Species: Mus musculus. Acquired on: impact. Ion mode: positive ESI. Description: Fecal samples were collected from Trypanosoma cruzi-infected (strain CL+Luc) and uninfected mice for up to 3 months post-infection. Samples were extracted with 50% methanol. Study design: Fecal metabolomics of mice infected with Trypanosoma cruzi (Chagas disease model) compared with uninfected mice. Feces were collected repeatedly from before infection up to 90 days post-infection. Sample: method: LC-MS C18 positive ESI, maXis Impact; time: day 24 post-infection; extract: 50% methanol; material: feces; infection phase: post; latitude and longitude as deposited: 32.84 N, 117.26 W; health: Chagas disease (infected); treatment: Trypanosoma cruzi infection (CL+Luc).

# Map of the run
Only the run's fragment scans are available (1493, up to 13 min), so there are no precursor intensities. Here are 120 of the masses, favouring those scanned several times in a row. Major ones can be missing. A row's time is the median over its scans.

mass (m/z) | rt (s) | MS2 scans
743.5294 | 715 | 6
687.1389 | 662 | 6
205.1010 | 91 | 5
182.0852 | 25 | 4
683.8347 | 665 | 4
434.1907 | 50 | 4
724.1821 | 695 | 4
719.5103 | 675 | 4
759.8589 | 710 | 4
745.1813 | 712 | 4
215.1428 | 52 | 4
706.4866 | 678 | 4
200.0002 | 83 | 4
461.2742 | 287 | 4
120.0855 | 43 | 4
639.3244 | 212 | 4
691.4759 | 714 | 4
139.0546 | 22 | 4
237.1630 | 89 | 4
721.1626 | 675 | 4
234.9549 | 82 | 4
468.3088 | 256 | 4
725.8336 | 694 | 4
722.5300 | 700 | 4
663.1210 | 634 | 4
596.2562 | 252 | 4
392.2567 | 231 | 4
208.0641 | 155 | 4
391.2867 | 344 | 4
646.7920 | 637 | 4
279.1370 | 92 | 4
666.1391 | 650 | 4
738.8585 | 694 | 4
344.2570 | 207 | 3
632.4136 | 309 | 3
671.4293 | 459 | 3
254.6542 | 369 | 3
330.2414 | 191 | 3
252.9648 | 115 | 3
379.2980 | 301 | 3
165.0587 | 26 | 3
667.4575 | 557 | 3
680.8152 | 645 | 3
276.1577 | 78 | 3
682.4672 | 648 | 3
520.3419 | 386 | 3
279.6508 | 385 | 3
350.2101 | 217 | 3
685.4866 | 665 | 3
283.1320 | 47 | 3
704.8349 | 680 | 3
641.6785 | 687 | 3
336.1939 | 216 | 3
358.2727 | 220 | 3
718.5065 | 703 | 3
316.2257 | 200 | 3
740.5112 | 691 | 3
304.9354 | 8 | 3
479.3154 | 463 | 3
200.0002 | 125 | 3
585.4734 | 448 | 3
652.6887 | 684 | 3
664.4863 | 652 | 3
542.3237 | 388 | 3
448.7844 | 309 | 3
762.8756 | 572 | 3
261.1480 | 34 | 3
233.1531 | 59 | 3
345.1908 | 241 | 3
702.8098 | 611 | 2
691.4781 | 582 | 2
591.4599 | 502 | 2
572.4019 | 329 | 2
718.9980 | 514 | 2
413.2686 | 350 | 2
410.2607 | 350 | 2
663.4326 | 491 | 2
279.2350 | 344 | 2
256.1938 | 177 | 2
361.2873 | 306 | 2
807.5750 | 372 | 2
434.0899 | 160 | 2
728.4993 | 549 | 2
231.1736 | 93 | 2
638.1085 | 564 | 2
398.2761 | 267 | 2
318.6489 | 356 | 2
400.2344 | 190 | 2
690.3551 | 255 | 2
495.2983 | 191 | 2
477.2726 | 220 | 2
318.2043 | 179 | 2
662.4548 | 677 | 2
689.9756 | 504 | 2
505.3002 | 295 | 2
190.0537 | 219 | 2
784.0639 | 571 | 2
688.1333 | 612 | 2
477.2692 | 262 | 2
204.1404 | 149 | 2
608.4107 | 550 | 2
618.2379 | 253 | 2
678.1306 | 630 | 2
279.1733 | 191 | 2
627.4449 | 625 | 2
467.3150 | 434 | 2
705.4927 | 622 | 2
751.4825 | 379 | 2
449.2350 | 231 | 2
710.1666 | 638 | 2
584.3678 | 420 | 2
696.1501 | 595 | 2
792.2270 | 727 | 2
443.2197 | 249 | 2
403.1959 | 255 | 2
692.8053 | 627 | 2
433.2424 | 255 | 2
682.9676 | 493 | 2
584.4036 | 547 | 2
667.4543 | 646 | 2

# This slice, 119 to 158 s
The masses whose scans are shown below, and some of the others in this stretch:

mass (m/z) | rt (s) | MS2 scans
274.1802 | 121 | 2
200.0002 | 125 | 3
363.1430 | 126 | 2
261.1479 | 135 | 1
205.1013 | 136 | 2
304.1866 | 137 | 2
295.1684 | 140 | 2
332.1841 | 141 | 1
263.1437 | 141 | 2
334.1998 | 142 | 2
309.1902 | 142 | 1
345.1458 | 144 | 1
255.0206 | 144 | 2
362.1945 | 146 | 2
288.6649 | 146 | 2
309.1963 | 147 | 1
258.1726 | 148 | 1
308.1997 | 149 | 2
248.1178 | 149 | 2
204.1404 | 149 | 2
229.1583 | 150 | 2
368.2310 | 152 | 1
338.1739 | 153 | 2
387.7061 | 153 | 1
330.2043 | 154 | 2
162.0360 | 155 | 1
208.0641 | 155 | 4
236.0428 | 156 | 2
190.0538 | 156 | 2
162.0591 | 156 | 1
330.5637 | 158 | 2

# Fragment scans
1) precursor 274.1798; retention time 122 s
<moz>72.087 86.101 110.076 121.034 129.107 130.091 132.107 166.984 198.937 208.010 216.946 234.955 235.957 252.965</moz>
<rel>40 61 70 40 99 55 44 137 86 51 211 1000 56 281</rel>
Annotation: Ion formula probably C12H24N3O4+. This spectrum alone may not be enough to confirm it. Much of the strong signal is not assigned to this ion.

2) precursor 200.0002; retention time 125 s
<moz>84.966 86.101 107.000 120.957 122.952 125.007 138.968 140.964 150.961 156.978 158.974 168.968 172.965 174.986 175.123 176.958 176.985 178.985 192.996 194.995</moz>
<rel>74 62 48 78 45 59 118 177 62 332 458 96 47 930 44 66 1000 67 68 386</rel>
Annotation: Reads as inorganic or metal-containing ion.

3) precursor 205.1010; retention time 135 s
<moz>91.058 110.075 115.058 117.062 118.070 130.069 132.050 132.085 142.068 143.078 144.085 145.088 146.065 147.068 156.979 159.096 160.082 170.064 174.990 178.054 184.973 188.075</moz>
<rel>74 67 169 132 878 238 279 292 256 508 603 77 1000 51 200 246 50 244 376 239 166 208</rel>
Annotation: Ion C11H13N2O2+, likely [M+H]+ of C11H12N2O2; structure open. Much of the strong signal is not assigned to this ion.

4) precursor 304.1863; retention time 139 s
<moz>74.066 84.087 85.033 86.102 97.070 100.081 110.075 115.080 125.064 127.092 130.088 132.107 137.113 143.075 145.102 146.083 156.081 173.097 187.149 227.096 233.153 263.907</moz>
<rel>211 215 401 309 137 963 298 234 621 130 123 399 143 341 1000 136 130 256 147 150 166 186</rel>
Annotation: Unassigned.

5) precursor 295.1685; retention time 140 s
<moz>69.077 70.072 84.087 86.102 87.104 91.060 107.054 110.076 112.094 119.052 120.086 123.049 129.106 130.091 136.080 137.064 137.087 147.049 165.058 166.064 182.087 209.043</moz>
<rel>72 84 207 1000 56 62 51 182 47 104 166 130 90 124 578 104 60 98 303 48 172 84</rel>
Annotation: Ion formula probably C15H23N2O4+. A better scan would help confirm this. Much of the strong signal is not assigned to this ion.

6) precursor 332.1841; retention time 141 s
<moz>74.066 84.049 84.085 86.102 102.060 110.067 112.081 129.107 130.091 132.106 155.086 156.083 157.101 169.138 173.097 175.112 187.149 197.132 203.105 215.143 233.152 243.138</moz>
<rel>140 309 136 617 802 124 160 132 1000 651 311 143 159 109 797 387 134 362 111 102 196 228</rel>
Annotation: Ion C14H26N3O6+, likely [M+H]+ of C14H25N3O6; structure open. Much of the strong signal is not assigned to this ion.

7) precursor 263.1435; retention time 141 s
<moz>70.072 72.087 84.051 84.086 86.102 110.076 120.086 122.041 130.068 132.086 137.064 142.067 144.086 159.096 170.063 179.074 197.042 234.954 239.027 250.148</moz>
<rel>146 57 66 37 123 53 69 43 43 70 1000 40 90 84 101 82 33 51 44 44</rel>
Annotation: Tentative formulas, best first: C11H23N2O3S+ 0.38.

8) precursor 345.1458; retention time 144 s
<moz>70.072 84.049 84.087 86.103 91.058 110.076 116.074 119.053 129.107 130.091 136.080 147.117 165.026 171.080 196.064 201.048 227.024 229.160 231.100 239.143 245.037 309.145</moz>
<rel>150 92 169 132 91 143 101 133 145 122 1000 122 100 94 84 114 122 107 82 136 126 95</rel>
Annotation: Composition C18H21N2O5+; not identified further. Much of the strong signal is not assigned to this ion.

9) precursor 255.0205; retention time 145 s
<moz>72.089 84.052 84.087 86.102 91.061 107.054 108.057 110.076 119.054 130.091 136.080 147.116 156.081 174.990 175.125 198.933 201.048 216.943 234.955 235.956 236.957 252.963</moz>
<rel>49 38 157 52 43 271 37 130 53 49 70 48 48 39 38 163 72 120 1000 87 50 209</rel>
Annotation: Reads as inorganic or metal-containing ion.

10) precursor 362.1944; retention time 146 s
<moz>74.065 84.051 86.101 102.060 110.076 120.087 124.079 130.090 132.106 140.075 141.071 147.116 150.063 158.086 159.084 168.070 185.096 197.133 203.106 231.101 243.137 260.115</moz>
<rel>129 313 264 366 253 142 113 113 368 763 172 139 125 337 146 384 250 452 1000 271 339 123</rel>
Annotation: Ion C15H28N3O7+, likely [M+H]+ of C15H27N3O7; structure open.

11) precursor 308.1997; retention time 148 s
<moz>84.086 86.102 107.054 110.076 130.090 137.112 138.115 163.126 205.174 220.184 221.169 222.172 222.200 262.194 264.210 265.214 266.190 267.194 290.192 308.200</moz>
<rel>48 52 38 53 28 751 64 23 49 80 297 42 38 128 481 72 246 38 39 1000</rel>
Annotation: Ion formula probably C16H26N3O3+. A better scan would help confirm this.

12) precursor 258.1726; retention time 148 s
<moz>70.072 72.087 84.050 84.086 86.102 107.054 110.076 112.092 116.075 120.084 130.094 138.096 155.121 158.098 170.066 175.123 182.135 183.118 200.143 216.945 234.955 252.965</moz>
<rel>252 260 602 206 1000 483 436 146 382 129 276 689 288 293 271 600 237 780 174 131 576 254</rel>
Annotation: No confident match or formula.

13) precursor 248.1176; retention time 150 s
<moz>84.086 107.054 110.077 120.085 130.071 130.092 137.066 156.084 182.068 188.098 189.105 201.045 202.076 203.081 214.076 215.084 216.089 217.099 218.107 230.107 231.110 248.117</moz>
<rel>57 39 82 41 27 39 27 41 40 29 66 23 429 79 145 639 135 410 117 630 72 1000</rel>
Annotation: Precursor loses H2O to 230.107, CH2O to 218.107, C2H6O to 202.076.

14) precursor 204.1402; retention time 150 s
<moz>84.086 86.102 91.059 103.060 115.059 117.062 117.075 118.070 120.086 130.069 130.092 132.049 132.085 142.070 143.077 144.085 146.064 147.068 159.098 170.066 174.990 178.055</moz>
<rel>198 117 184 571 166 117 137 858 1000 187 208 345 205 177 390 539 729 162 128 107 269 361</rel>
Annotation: Ion formula probably C13H18NO+. This spectrum alone may not be enough to confirm it. Much of the strong signal is not assigned to this ion.

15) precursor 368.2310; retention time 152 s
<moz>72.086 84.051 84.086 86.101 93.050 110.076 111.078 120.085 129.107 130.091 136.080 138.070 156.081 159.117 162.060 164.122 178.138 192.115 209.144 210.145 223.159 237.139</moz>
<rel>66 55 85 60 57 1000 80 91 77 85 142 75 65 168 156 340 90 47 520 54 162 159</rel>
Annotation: Composition C17H30N5O4+; not identified further. Much of the strong signal is not assigned to this ion.

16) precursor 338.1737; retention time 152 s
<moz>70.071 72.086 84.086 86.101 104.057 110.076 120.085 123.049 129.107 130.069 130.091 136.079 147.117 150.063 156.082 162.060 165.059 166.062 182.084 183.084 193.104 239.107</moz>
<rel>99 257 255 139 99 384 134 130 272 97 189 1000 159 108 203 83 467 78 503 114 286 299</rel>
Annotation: Ion formula probably C16H24N3O5+. Much of the strong signal is not assigned to this ion.

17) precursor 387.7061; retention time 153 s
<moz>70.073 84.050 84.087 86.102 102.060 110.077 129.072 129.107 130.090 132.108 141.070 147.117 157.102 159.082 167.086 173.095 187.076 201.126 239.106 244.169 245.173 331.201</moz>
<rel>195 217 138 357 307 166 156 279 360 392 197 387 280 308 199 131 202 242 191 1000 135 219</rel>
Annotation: Unassigned.

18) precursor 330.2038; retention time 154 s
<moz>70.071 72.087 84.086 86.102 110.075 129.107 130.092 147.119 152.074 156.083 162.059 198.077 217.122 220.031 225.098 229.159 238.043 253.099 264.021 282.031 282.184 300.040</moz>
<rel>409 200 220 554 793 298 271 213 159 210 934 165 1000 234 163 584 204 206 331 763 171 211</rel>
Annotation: Probably not a sample metabolite as such: calcium adduct ion, CaC15H34N2OS+.

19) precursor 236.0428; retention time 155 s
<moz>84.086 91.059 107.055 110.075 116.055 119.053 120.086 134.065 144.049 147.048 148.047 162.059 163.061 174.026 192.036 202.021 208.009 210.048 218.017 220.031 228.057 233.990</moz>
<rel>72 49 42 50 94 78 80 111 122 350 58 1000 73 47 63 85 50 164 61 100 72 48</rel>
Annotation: Tentative formulas, best first: C8H14NO3S2+ 0.30.

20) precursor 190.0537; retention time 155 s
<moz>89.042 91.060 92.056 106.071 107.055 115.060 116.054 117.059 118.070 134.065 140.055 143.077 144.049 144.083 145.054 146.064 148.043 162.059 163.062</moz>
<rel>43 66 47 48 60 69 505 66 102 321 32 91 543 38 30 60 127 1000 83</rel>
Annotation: Reads as metal adduct ion.

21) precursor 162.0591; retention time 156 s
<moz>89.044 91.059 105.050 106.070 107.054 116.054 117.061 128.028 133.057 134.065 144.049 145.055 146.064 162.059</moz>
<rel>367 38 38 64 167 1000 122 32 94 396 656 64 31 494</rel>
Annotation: Ion formula probably C6H12NO2S+. A better scan would help confirm this.
Fragment ions:
162.059 = C6H12NO2S+ precursor
144.049 = C6H10NOS+
134.065 = C5H12NOS+
116.054 = C5H10NS+
107.054 = C4H11OS+
106.070 = C4H12NS+

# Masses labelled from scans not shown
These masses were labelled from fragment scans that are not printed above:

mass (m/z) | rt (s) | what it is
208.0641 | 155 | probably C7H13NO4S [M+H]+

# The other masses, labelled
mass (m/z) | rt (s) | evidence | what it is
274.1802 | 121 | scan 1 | tentatively C12H24N3O4+ (the spectrum may be mixed)
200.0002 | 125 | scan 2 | probably an inorganic or metal-containing ion
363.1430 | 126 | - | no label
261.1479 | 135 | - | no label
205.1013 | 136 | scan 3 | probably C11H12N2O2 [M+H]+ (the spectrum may be mixed)
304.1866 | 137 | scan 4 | no label
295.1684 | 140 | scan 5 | tentatively C15H23N2O4+ (the spectrum may be mixed)
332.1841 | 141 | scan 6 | probably C14H25N3O6 [M+H]+ (the spectrum may be mixed)
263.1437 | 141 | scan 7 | no label
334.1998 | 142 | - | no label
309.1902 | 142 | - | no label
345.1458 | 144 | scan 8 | probably C18H21N2O5+ (the spectrum may be mixed)
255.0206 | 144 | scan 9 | probably an inorganic or metal-containing ion
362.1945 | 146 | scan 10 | probably C15H27N3O7 [M+H]+
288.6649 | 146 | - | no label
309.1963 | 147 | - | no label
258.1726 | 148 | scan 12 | no label
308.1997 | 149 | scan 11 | tentatively C16H26N3O3+
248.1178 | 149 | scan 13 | no label
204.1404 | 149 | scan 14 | tentatively C13H18NO+ (the spectrum may be mixed)
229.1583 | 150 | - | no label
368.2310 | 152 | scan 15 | probably C17H30N5O4+ (the spectrum may be mixed)
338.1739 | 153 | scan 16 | tentatively C16H24N3O5+ (the spectrum may be mixed)
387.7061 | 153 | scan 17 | no label
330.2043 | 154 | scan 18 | probably a calcium adduct ion
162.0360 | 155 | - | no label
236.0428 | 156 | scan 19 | no label
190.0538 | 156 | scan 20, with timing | probably [M+H-H2O]+ of the molecule that gives 208.0641 (C7H13NO4S)
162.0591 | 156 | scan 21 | tentatively C6H12NO2S+
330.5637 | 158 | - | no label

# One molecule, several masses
- At 155 s, 2 masses probably come from one molecule, C7H13NO4S: 208.0641 [M+H]+ and 190.0538 [M+H-H2O]+.